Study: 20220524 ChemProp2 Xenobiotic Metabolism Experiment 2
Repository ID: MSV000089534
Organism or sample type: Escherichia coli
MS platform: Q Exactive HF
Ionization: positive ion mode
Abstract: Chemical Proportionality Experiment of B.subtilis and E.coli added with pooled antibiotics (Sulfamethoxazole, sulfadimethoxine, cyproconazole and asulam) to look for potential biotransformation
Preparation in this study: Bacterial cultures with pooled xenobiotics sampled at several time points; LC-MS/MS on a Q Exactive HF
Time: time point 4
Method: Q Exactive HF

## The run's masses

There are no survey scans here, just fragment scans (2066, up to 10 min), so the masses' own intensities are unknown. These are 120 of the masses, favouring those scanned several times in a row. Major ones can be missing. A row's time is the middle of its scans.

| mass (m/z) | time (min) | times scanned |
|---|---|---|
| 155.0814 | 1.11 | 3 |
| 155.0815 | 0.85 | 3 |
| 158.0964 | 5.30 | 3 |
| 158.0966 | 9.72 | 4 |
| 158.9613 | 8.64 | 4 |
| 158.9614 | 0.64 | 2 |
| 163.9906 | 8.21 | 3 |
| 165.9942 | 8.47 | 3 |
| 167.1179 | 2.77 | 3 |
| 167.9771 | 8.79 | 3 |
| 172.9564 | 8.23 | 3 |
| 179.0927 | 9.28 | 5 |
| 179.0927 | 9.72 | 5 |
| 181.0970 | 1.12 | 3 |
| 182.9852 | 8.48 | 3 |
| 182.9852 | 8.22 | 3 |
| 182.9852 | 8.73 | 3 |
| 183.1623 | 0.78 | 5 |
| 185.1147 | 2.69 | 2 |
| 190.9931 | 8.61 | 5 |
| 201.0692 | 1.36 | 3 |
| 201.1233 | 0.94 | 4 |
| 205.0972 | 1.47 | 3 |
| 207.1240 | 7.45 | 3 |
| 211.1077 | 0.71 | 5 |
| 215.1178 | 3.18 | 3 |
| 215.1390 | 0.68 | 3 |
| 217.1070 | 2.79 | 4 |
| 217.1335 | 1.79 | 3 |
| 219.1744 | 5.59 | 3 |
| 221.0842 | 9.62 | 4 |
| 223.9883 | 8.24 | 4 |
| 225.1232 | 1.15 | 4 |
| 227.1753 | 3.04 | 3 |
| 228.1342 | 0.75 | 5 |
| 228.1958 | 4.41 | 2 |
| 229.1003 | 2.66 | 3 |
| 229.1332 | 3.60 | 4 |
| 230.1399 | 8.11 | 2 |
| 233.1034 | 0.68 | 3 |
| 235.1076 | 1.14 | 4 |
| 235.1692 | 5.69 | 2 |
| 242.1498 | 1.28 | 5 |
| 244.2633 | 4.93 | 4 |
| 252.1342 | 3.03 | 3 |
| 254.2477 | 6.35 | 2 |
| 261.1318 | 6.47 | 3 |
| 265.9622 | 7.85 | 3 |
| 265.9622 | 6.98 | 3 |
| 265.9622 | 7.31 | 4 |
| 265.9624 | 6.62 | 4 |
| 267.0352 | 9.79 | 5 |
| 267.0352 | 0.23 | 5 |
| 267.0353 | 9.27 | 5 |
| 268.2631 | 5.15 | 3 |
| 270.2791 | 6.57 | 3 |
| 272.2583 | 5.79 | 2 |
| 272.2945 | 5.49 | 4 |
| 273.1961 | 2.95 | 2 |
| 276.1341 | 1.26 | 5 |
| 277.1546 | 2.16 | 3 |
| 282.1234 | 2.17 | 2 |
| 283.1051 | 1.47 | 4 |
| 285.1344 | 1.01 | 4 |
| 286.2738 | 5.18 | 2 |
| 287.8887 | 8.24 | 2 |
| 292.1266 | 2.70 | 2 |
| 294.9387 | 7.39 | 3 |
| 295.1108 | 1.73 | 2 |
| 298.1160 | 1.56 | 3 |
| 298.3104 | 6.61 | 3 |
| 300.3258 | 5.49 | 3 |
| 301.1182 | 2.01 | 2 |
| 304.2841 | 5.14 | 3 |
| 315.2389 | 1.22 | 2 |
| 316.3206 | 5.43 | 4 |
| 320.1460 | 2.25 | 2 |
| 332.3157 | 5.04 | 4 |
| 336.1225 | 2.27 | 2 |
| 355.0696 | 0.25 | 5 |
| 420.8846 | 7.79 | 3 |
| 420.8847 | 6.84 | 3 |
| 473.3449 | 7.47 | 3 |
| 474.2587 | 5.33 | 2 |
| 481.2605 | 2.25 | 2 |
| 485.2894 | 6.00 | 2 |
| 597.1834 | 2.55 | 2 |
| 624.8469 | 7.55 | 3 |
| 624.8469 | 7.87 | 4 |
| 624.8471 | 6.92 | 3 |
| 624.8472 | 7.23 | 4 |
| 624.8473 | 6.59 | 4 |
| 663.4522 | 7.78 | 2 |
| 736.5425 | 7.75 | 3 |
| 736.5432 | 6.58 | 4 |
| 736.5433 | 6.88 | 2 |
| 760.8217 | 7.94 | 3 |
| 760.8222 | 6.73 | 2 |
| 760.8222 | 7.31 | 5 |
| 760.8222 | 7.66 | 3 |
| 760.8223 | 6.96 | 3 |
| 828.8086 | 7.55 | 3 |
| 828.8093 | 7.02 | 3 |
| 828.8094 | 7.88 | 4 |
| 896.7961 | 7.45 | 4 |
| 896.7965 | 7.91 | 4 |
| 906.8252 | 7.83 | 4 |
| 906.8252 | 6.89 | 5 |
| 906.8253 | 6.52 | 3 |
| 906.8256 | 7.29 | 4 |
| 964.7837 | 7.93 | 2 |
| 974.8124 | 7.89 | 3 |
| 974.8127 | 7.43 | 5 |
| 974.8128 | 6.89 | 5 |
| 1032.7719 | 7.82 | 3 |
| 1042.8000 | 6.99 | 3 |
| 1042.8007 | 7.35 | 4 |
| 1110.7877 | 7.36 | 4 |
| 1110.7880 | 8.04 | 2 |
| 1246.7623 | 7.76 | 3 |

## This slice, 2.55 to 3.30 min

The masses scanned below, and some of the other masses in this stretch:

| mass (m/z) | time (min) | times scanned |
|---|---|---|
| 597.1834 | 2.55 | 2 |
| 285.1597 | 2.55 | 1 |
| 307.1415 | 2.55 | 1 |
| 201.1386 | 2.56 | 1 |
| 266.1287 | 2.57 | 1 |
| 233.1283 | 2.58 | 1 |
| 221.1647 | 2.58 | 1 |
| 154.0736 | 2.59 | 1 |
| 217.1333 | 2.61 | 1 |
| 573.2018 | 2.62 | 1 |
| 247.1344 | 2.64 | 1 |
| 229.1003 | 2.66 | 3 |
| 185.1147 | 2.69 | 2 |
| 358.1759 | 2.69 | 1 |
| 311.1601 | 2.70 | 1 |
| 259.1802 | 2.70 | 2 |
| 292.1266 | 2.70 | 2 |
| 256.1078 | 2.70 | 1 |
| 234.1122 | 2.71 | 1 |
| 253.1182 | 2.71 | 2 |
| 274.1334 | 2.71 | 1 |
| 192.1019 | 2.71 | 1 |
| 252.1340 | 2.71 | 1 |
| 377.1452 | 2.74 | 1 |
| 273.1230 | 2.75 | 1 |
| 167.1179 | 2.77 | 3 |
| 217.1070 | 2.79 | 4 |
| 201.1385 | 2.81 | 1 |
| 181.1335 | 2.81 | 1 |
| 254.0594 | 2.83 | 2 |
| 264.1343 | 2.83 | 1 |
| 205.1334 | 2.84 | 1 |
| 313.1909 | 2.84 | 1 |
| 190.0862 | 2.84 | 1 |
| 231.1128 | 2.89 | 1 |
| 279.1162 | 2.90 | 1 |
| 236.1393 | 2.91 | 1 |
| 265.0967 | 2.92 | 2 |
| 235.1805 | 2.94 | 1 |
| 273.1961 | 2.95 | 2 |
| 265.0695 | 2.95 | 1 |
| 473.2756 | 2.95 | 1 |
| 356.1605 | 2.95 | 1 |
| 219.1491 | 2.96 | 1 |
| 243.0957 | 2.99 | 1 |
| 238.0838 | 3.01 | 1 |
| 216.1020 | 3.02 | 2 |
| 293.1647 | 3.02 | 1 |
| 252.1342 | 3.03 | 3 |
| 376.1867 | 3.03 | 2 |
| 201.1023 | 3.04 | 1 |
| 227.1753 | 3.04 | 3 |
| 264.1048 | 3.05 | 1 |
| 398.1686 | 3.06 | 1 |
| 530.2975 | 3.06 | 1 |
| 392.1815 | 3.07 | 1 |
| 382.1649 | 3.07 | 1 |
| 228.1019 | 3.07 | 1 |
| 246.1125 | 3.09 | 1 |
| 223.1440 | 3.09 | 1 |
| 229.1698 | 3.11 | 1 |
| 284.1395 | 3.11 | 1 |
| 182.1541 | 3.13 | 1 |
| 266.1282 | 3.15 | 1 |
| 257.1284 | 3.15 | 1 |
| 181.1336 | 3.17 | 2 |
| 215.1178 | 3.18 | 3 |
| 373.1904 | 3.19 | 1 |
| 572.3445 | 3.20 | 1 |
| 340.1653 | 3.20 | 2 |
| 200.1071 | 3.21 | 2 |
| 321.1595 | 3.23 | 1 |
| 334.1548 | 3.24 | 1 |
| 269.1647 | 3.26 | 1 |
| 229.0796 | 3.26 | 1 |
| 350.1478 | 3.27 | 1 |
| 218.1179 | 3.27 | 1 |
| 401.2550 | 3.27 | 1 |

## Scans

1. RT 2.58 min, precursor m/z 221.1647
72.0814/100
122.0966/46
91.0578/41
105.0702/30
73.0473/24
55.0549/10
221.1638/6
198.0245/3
[M+H]+ of C13H20N2O, probably 2-amino-3-methyl-N-(2-phenylethyl)butanamide, CC(C)C(N)C(=O)NCCc1ccccc1. (p = 0.72). Likely class: Carboxylic acids and derivatives.
Candidates for C13H20N2O [M+H]+, with the chance of each:
  0.72 2-amino-3-methyl-N-(2-phenylethyl)butanamide, CC(C)C(N)C(=O)NCCc1ccccc1
  0.28 something else
Fragment ions:
  55.0549 C4H7+
  72.0814 C4H10N+ valine immonium
  105.0702 C8H9+
  122.0966 C8H12N+ (C5H9NO lost)
  221.1638 C13H21N2O+ precursor

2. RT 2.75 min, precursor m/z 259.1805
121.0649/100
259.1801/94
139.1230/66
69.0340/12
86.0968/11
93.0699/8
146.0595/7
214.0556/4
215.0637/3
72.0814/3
Ion formula C16H23N2O+; adduct and structure open. (p = 0.98).
Fragment ions:
  69.0340 C4H5O+
  86.0968 C5H12N+
  93.0699 C7H9+
  121.0649 C8H9O+
  139.1230 C8H15N2+
  146.0595 C9H8NO+
  259.1801 C16H23N2O+ precursor

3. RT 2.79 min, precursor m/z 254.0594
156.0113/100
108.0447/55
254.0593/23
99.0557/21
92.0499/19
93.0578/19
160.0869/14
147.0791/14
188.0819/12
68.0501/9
Ion C10H12N3O3S+, likely [M+H]+ of C10H11N3O3S; structure open. (p = 1.00). Likely class: Benzene and substituted derivatives.
Fragment ions:
  68.0501 C4H6N+
  92.0499 C6H6N+
  93.0578 C6H7N+•
  99.0557 C4H7N2O+
  108.0447 C6H6NO+
  147.0791 C8H9N3+•
  156.0113 C6H6NO2S+ (C4H6N2O lost)
  160.0869 C9H10N3+ (CH2O3S lost)
  188.0819 C10H10N3O+ (H2O2S lost)
  254.0593 C10H12N3O3S+ precursor

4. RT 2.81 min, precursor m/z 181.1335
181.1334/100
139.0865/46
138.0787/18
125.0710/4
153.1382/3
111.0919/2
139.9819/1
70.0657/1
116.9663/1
Ion formula C10H17N2O+; adduct and structure open. (p = 1.00). Likely class: Diazines.
Fragment ions:
  125.0710 C6H9N2O+ (C4H8 lost)
  138.0787 C7H10N2O+•
  139.0865 C7H11N2O+ (C3H6 lost)
  153.1382 C9H17N2+ (CO lost)
  181.1334 C10H17N2O+ precursor

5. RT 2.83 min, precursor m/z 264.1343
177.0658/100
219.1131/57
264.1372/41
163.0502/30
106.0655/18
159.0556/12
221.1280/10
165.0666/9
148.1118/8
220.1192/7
Best ion formula, uncertain: C13H18N3O3+. (p = 0.76).
Fragment ions:
  106.0655 C7H8N+
  148.1118 C10H14N+
  159.0556 C9H7N2O+
  163.0502 C8H7N2O2+
  165.0666 C8H9N2O2+ (C5H9NO lost)
  177.0658 C9H9N2O2+ (C4H9NO lost)
  219.1131 C12H15N2O2+ (CH3NO lost)
  221.1280 C12H17N2O2+ (HNCO lost)
  264.1372 C13H18N3O3+ precursor

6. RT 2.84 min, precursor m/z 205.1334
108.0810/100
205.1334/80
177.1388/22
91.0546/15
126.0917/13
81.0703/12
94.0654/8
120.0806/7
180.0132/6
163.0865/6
Ion formula C12H17N2O+; adduct and structure open. (p = 0.99).
Fragment ions:
  81.0703 C6H9+
  91.0546 C7H7+
  94.0654 C6H8N+
  108.0810 C7H10N+ (C5H7NO lost)
  120.0806 C8H10N+ (C4H7NO lost)
  126.0917 C7H12NO+ (C5H5N lost)
  163.0865 C9H11N2O+ (C3H6 lost)
  177.1388 C11H17N2+ (CO lost)
  205.1334 C12H17N2O+ precursor

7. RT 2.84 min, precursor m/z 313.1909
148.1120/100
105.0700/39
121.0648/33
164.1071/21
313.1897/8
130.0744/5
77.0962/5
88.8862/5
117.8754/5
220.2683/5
Ion formula C19H25N2O2+; adduct and structure open. (p = 0.99). Likely class: Carboxylic acids and derivatives.
Fragment ions:
  105.0700 C8H9+
  121.0648 C8H9O+
  148.1120 C10H14N+
  164.1071 C10H14NO+
  313.1897 C19H25N2O2+ precursor

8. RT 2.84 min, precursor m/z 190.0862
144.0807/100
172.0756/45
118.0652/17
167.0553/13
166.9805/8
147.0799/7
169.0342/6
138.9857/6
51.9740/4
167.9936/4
Ion C11H12NO2+, likely [M+H]+ of C11H11NO2; structure open. (p = 0.97).
Candidates for C11H11NO2 [M+H]+, with the chance of each:
  0.51 2-hydroxy-1-(1H-indol-3-yl)propan-1-one, CC(O)C(=O)c1c[nH]c2ccccc12
  0.49 something else
Fragment ions:
  118.0652 C8H8N+ (C3H4O2 lost)
  144.0807 C10H10N+ (CH2O2 lost)
  147.0799 C10H11O+ (HNCO lost)
  172.0756 C11H10NO+ (H2O lost)

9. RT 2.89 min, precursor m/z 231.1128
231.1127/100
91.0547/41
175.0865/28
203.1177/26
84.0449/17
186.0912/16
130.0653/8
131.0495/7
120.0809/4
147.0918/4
Ion formula C13H15N2O2+; adduct and structure open. (p = 0.99).
Fragment ions:
  84.0449 C4H6NO+
  91.0547 C7H7+
  120.0809 C8H10N+
  130.0653 C9H8N+
  131.0495 C9H7O+
  147.0918 C9H11N2+ (C4H4O2 lost)
  175.0865 C10H11N2O+ (C3H4O lost)
  186.0912 C12H12NO+ (CH3NO lost)
  203.1177 C12H15N2O+ (CO lost)
  231.1127 C13H15N2O2+ precursor

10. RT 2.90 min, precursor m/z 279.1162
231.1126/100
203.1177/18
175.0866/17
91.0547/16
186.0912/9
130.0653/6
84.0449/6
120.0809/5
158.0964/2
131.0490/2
Ion C14H19N2O2S+, likely [M+H]+ of C14H18N2O2S; structure open. (p = 1.00). Likely class: Carboxylic acids and derivatives.
Candidates for C14H18N2O2S [M+H]+, with the chance of each:
  0.21 3-benzyl-6-(2-methylsulfanylethyl)piperazine-2,5-dione, CSCCC1NC(=O)C(Cc2ccccc2)NC1=O (in silico)
  0.79 something else
Fragment ions:
  84.0449 C4H6NO+
  91.0547 C7H7+
  120.0809 C8H10N+
  130.0653 C9H8N+
  175.0866 C10H11N2O+
  186.0912 C12H12NO+ (C2H7NOS lost)
  203.1177 C12H15N2O+ (C2H4OS lost)
  231.1126 C13H15N2O2+ (CH4S lost)

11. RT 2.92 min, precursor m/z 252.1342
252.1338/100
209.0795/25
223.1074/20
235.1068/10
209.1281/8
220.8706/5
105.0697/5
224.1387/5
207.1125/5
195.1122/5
Ion C12H18N3O3+, likely [M+H]+ of C12H17N3O3; structure open. (p = 0.87).
Fragment ions:
  105.0697 C8H9+
  195.1122 C10H15N2O2+ (C2H3NO lost)
  207.1125 C11H15N2O2+ (CH3NO lost)
  209.0795 C9H11N3O3+•
  209.1281 C11H17N2O2+ (HNCO lost)
  223.1074 C11H15N2O3+ (CH3N lost)
  224.1387 C11H18N3O2+ (CO lost)
  235.1068 C12H15N2O3+ (NH3 lost)
  252.1338 C12H18N3O3+ precursor

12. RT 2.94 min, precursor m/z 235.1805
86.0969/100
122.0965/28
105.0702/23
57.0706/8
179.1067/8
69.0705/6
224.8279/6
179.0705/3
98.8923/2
Ion C14H23N2O+, likely [M+H]+ of C14H22N2O; structure open. (p = 0.99). Likely class: Carboxylic acids and derivatives.
Fragment ions:
  57.0706 C4H9+
  69.0705 C5H9+
  86.0969 C5H12N+
  105.0702 C8H9+
  122.0965 C8H12N+

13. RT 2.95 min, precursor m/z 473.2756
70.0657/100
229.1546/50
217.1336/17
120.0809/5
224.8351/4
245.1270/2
Ion formula C25H37N4O5+; adduct and structure open. (p = 0.94). Likely class: Polypeptides.
Fragment ions:
  70.0657 C4H8N+
  120.0809 C8H10N+
  217.1336 C13H17N2O+
  229.1546 C11H21N2O3+

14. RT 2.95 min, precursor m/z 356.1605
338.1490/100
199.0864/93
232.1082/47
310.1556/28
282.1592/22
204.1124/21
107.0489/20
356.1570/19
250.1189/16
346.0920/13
Ion C19H22N3O4+, likely [M+H]+ of C19H21N3O4; structure open. (p = 0.80).
Fragment ions:
  107.0489 C7H7O+
  199.0864 C12H11N2O+
  204.1124 C11H14N3O+
  232.1082 C12H14N3O2+
  250.1189 C12H16N3O3+
  282.1592 C17H20N3O+ (C2H2O3 lost)
  310.1556 C18H20N3O2+ (CH2O2 lost)
  338.1490 C19H20N3O3+ (H2O lost)
  356.1570 C19H22N3O4+ precursor

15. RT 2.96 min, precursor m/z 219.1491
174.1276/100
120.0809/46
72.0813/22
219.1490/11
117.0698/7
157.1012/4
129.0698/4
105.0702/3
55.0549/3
Ion formula C13H19N2O+; adduct and structure open. (p = 1.00). Likely class: Carboxylic acids and derivatives.
Fragment ions:
  72.0813 C4H10N+
  117.0698 C9H9+
  120.0809 C8H10N+ (C5H9NO lost)
  157.1012 C12H13+ (CH6N2O lost)
  174.1276 C12H16N+ (CH3NO lost)
  219.1490 C13H19N2O+ precursor

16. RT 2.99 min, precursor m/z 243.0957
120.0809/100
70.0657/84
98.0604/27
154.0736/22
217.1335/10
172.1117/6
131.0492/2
Small ions: 98.0604 C5H8NO+, 70.0657 C4H8N+.

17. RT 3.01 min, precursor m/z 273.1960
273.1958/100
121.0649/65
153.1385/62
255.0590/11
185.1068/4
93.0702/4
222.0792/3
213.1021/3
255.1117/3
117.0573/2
Ion formula C17H25N2O+; adduct and structure open. (p = 0.99).
Fragment ions:
  93.0702 C7H9+
  121.0649 C8H9O+
  153.1385 C9H17N2+
  185.1068 C12H13N2+ (C5H12O lost)
  273.1958 C17H25N2O+ precursor

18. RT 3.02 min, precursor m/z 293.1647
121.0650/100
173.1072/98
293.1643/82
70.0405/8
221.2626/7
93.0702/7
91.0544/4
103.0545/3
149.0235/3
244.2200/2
Ion formula C19H21N2O+; adduct and structure open. (p = 1.00).
Fragment ions:
  93.0702 C7H9+
  121.0650 C8H9O+
  173.1072 C11H13N2+
  293.1643 C19H21N2O+ precursor

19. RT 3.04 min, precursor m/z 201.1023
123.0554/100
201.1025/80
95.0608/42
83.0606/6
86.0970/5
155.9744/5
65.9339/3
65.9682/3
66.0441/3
Ion C12H13N2O+, likely [M+H]+ of C12H12N2O; structure open. (p = 0.96).
Candidates for C12H12N2O [M+H]+, with the chance of each:
  0.19 3-benzyl-5-methyl-1H-pyrazin-2-one, Cc1c[nH]c(=O)c(Cc2ccccc2)n1
  0.04 Cc1cnc(Cc2ccccc2)c(=O)[nH]1 (in silico)
  0.77 something else
Fragment ions:
  83.0606 C4H7N2+
  95.0608 C5H7N2+
  123.0554 C6H7N2O+ (C6H6 lost)
  201.1025 C12H13N2O+ precursor

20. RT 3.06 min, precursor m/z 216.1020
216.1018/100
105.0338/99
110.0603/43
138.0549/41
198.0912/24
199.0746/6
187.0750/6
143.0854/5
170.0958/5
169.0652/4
Ion C13H14NO2+, likely [M+H]+ of C13H13NO2; structure open. (p = 0.96).
Candidates for C13H13NO2 [M+H]+, with the chance of each:
  0.50 5-phenacyl-2,3-dihydro-1H-pyridin-6-one, O=C1NCCC=C1CC(=O)c1ccccc1
  0.06 3-benzoyl-1-ethenylpyrrolidin-2-one, C=CN1CCC(C(=O)c2ccccc2)C1=O
  0.44 something else
Fragment ions:
  105.0338 C7H5O+
  110.0603 C6H8NO+
  138.0549 C7H8NO2+ (C6H6 lost)
  143.0854 C11H11+ (C2H3NO2 lost)
  170.0958 C12H12N+ (CH2O2 lost)
  187.0750 C12H11O2+ (CH3N lost)
  198.0912 C13H12NO+ (H2O lost)
  199.0746 C13H11O2+ (NH3 lost)
  216.1018 C13H14NO2+ precursor

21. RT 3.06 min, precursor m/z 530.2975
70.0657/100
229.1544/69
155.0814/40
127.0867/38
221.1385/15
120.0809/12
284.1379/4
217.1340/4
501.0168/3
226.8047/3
Ion C27H40N5O6+, likely [M+H]+ of C27H39N5O6; structure open. (p = 0.96). Likely class: Polypeptides.
Candidates for C27H39N5O6 [M+H]+, with the chance of each:
  0.49 CCC(C)C(NC(=O)C1CCCN1C(=O)C(Cc1ccccc1)NC(=O)C1CCCN1C(=O)CN)C(=O)O
  0.21 CC(C)CC(NC(=O)C1CCCN1C(=O)C(Cc1ccccc1)NC(=O)C1CCCN1C(=O)CN)C(=O)O
  0.30 something else
Fragment ions:
  70.0657 C4H8N+
  120.0809 C8H10N+
  127.0867 C6H11N2O+
  155.0814 C7H11N2O2+
  229.1544 C11H21N2O3+

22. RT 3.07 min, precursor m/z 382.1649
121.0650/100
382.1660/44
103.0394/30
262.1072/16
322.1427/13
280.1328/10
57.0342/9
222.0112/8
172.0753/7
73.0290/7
Ion formula C22H24NO5+; adduct and structure open. (p = 0.99).
Fragment ions:
  57.0342 C3H5O+
  73.0290 C3H5O2+
  103.0394 C4H7O3+
  121.0650 C8H9O+
  172.0753 C11H10NO+
  262.1072 C14H16NO4+
  280.1328 C18H18NO2+
  382.1660 C22H24NO5+ precursor

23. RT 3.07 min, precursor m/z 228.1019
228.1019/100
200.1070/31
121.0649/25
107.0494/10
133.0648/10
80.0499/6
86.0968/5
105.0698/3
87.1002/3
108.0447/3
Ion formula C14H14NO2+; adduct and structure open. (p = 0.99).
Fragment ions:
  80.0499 C5H6N+
  105.0698 C8H9+
  107.0494 C7H7O+
  108.0447 C6H6NO+
  121.0649 C8H9O+
  133.0648 C9H9O+ (C5H5NO lost)
  200.1070 C13H14NO+ (CO lost)
  228.1019 C14H14NO2+ precursor

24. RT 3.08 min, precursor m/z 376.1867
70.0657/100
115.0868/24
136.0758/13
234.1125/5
Ion C19H26N3O5+, likely [M+H]+ of C19H25N3O5; structure open. (p = 0.97). Likely class: Carboxylic acids and derivatives.
Candidates for C19H25N3O5 [M+H]+, with the chance of each:
  0.14 CC(C)C(=O)C(=O)NC(Cc1ccc(O)cc1)C(=O)N1CCCC1C(N)=O (in silico)
  0.86 something else
Fragment ions:
  70.0657 C4H8N+
  115.0868 C5H11N2O+
  136.0758 C8H10NO+
  234.1125 C13H16NO3+

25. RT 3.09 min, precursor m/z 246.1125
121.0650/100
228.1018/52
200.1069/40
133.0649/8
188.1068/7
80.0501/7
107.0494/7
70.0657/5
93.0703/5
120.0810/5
Ion formula C14H16NO3+; adduct and structure open. (p = 1.00).
Fragment ions:
  70.0657 C4H8N+
  80.0501 C5H6N+
  93.0703 C7H9+
  107.0494 C7H7O+
  120.0810 C8H10N+
  121.0650 C8H9O+
  133.0649 C9H9O+
  188.1068 C12H14NO+ (C2H2O2 lost)
  200.1069 C13H14NO+ (CH2O2 lost)
  228.1018 C14H14NO2+ (H2O lost)

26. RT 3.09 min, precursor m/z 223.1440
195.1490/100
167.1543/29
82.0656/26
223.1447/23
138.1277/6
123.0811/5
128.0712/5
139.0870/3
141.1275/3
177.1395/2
Ion formula C12H19N2O2+; adduct and structure open. (p = 1.00). Likely class: Carboxylic acids and derivatives.
Fragment ions:
  82.0656 C5H8N+
  123.0811 C8H11O+
  128.0712 C6H10NO2+ (C6H9N lost)
  138.1277 C9H16N+ (C3H3NO2 lost)
  167.1543 C10H19N2+ (C2O2 lost)
  195.1490 C11H19N2O+ (CO lost)
  223.1447 C12H19N2O2+ precursor

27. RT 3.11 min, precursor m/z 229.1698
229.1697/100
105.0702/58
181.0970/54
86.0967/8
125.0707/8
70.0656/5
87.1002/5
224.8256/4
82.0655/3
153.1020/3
Ion formula C15H21N2+; adduct and structure open. (p = 0.94).
Fragment ions:
  70.0656 C4H8N+
  82.0655 C5H8N+
  86.0967 C5H12N+
  105.0702 C8H9+
  229.1697 C15H21N2+ precursor

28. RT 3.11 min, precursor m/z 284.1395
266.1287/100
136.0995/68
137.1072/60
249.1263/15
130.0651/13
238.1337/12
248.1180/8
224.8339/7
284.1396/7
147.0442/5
Ion C16H18N3O2+, likely [M+H]+ of C16H17N3O2; structure open. (p = 0.76).
Candidates for C16H17N3O2 [M+H]+, with the chance of each:
  0.19 Cc1nc(C)c(CC2(O)C(=O)Nc3ccccc32)nc1C (in silico)
  0.81 something else
Fragment ions:
  130.0651 C9H8N+
  136.0995 C8H12N2+•
  137.1072 C8H13N2+
  147.0442 C9H7O2+
  238.1337 C15H16N3+ (CH2O2 lost)
  248.1180 C16H14N3+ (2 H2O lost)
  249.1263 C16H15N3+•
  266.1287 C16H16N3O+ (H2O lost)
  284.1396 C16H18N3O2+ precursor

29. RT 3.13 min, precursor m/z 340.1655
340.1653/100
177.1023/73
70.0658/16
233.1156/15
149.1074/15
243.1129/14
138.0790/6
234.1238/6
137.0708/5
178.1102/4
Ion formula C19H22N3O3+; adduct and structure open. (p = 0.96). Likely class: Carboxylic acids and derivatives.
Fragment ions:
  70.0658 C4H8N+
  137.0708 C7H9N2O+
  149.1074 C9H13N2+
  177.1023 C10H13N2O+
  233.1156 C12H15N3O2+•
  234.1238 C12H16N3O2+
  243.1129 C14H15N2O2+ (C5H7NO lost)
  340.1653 C19H22N3O3+ precursor

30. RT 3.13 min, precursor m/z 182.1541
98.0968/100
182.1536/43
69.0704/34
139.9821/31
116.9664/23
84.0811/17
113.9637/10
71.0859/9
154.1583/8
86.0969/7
Ion formula C11H20NO+; adduct and structure open. May be an in-source fragment. (p = 0.98).
Fragment ions:
  69.0704 C5H9+
  71.0859 C5H11+
  84.0811 C5H10N+ (C6H10O lost)
  86.0969 C5H12N+ (C6H8O lost)
  98.0968 C6H12N+ (C5H8O lost)
  154.1583 C10H20N+ (CO lost)
  182.1536 C11H20NO+ precursor

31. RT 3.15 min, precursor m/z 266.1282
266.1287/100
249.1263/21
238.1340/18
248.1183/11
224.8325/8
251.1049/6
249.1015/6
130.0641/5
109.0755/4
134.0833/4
Appears at about the same time as scan 28, and the two masses fit one molecule, C16H17N3O2, as [M+H]+ there and [M+H-H2O]+ here. Without that clue: Tentatively Colletotrichumine A, Cc1nc(C)c(C=C2C(=O)Nc3ccccc32)nc1C (C16H15N3O, [M+H]+). (p = 0.51).
Candidates for C16H15N3O [M+H]+, with the chance of each:
  0.51 Colletotrichumine A, Cc1nc(C)c(C=C2C(=O)Nc3ccccc32)nc1C
  0.04 (3,6-dimethylpyridazin-4-yl)-quinolin-3-ylmethanol, Cc1cc(C(O)c2cnc3ccccc3c2)c(C)nn1
  0.45 something else
Fragment ions:
  109.0755 C6H9N2+
  134.0833 C8H10N2+•
  238.1340 C15H16N3+ (CO lost)
  248.1183 C16H14N3+ (H2O lost)
  249.1015 C16H13N2O+ (NH3 lost)
  249.1263 C16H15N3+•
  251.1049 C15H13N3O+•
  266.1287 C16H16N3O+ precursor

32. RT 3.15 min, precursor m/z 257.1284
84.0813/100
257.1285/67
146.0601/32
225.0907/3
Ion formula C15H17N2O2+; adduct and structure open. (p = 0.98).
Fragment ions:
  84.0813 C5H10N+
  146.0601 C9H8NO+
  257.1285 C15H17N2O2+ precursor

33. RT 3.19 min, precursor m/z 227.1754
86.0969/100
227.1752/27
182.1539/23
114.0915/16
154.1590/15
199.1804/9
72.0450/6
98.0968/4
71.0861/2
Ion formula C12H23N2O2+; adduct and structure open. (p = 1.00). Likely class: Carboxylic acids and derivatives.
Fragment ions:
  72.0450 C3H6NO+
  86.0969 C5H12N+
  98.0968 C6H12N+
  114.0915 C6H12NO+
  154.1590 C10H20N+ (C2H3NO2 lost)
  182.1539 C11H20NO+ (CH3NO lost)
  199.1804 C11H23N2O+ (CO lost)
  227.1752 C12H23N2O2+ precursor

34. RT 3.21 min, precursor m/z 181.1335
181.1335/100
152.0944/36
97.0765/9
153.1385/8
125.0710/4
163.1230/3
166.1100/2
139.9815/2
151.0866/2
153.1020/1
Ion formula C10H17N2O+; adduct and structure open. (p = 1.00).
Fragment ions:
  97.0765 C5H9N2+ (C5H8O lost)
  125.0710 C6H9N2O+ (C4H8 lost)
  151.0866 C8H11N2O+ (C2H6 lost)
  152.0944 C8H12N2O+•
  153.1020 C8H13N2O+ (C2H4 lost)
  153.1385 C9H17N2+ (CO lost)
  163.1230 C10H15N2+ (H2O lost)
  181.1335 C10H17N2O+ precursor

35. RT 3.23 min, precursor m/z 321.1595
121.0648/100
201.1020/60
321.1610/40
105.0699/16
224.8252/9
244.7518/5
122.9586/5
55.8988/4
Ion formula C20H21N2O2+; adduct and structure open. (p = 1.00).
Fragment ions:
  105.0699 C8H9+
  121.0648 C8H9O+
  201.1020 C12H13N2O+
  321.1610 C20H21N2O2+ precursor

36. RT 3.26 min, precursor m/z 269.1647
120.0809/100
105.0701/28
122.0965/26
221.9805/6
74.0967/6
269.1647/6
Ion C17H21N2O+, likely [M+H]+ of C17H20N2O; structure open. (p = 0.99).
Candidates for C17H20N2O [M+H]+, with the chance of each:
  0.14 2-amino-3-phenyl-N-(2-phenylethyl)propanamide, NC(Cc1ccccc1)C(=O)NCCc1ccccc1 (in silico)
  0.86 something else
Fragment ions:
  74.0967 C4H12N+
  105.0701 C8H9+
  120.0809 C8H10N+
  122.0965 C8H12N+
  269.1647 C17H21N2O+ precursor

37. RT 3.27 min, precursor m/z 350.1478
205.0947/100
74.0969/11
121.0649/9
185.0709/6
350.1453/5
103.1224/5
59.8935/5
Small ions: 121.0649 C8H9O+, 74.0969 C4H12N+.

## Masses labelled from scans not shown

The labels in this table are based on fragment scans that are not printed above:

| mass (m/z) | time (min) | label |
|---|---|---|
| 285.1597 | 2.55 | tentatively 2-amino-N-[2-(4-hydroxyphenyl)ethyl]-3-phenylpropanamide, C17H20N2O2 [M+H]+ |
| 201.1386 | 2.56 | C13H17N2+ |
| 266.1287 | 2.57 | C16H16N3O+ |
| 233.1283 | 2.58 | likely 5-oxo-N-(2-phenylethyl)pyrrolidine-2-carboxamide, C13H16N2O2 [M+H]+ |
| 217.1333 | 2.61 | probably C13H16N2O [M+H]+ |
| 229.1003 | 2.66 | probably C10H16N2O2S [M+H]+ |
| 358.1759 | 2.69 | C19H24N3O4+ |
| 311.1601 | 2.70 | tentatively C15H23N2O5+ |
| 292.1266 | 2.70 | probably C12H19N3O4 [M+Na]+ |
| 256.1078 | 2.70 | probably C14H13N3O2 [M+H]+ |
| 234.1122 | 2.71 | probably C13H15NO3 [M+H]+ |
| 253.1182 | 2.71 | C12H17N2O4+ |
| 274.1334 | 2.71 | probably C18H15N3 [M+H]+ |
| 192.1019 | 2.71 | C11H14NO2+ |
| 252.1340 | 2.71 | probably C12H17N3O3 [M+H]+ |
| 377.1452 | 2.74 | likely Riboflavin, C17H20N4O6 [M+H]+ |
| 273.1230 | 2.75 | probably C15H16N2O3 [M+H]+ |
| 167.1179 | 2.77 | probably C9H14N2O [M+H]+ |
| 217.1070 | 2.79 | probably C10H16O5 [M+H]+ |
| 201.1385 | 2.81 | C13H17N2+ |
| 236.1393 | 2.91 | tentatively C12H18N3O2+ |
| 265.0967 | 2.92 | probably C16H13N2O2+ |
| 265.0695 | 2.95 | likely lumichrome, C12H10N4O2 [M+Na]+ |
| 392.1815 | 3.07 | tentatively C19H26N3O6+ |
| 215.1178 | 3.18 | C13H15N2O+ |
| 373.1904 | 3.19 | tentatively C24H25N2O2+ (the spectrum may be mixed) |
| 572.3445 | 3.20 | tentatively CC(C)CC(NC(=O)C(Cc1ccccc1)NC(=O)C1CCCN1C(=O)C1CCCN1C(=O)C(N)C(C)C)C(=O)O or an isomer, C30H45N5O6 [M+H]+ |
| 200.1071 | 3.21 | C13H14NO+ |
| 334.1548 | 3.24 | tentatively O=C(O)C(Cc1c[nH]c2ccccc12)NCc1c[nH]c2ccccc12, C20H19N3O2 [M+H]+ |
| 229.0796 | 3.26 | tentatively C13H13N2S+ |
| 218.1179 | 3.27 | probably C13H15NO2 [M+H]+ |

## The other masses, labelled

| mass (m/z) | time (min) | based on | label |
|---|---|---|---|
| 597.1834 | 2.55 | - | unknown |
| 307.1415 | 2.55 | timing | probably [M+Na]+ of the molecule that gives 285.1597 (C17H20N2O2) |
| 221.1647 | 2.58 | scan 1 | likely 2-amino-3-methyl-N-(2-phenylethyl)butanamide, C13H20N2O [M+H]+ |
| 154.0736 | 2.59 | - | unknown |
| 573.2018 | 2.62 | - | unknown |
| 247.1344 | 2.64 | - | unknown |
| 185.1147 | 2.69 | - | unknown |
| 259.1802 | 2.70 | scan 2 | C16H23N2O+ |
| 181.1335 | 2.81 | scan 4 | C10H17N2O+ |
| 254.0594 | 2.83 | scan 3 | probably C10H11N3O3S [M+H]+ |
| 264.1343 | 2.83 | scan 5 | tentatively C13H18N3O3+ |
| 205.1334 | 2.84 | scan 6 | C12H17N2O+ |
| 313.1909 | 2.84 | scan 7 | C19H25N2O2+ |
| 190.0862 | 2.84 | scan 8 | probably C11H11NO2 [M+H]+ |
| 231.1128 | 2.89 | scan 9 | C13H15N2O2+ |
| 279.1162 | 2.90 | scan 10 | probably C14H18N2O2S [M+H]+ |
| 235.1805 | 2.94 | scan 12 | probably C14H22N2O [M+H]+ |
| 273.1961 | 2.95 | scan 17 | C17H25N2O+ |
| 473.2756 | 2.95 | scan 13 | C25H37N4O5+ |
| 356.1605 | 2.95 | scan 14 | probably C19H21N3O4 [M+H]+ |
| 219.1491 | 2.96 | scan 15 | C13H19N2O+ |
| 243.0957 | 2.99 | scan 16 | unknown |
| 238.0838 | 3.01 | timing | probably [M+Na]+ of the molecule that gives 216.1020 (C13H13NO2) |
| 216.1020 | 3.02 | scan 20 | probably C13H13NO2 [M+H]+ |
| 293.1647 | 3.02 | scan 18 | C19H21N2O+ |
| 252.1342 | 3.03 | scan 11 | probably C12H17N3O3 [M+H]+ |
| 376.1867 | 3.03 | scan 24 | probably C19H25N3O5 [M+H]+ |
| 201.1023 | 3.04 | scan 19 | probably C12H12N2O [M+H]+ |
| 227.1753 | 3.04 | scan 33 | C12H23N2O2+ |
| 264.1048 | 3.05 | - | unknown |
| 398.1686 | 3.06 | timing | probably [M+Na]+ of the molecule that gives 376.1867 (C19H25N3O5) |
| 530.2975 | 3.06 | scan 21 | probably C27H39N5O6 [M+H]+ |
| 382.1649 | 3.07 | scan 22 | C22H24NO5+ |
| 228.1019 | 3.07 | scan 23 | C14H14NO2+ |
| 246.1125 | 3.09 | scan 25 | C14H16NO3+ |
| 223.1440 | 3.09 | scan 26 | C12H19N2O2+ |
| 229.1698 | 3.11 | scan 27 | C15H21N2+ |
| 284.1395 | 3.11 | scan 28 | probably C16H17N3O2 [M+H]+ |
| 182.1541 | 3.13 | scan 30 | C11H20NO+ |
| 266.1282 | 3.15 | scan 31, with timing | tentatively Colletotrichumine A, C16H15N3O [M+H]+, though it may just be [M+H-H2O]+ of the molecule that gives 284.1395 (C16H17N3O2) |
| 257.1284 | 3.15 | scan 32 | C15H17N2O2+ |
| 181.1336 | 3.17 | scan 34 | C10H17N2O+ |
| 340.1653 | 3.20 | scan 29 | C19H22N3O3+ |
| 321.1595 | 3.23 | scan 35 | C20H21N2O2+ |
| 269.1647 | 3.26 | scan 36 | probably C17H20N2O [M+H]+ |
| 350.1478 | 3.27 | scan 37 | unknown |
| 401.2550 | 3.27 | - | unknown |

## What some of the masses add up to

- At 2.55 min, 2 masses probably come from one molecule, tentatively 2-amino-N-[2-(4-hydroxyphenyl)ethyl]-3-phenylpropanamide (C17H20N2O2): 285.1597 [M+H]+ and 307.1415 [M+Na]+.
- At 3.02 min, 2 masses probably come from one molecule, C13H13NO2: 216.1020 [M+H]+ and 238.0838 [M+Na]+.
- At 3.03 min, 2 masses probably come from one molecule, C19H25N3O5: 376.1867 [M+H]+ and 398.1686 [M+Na]+.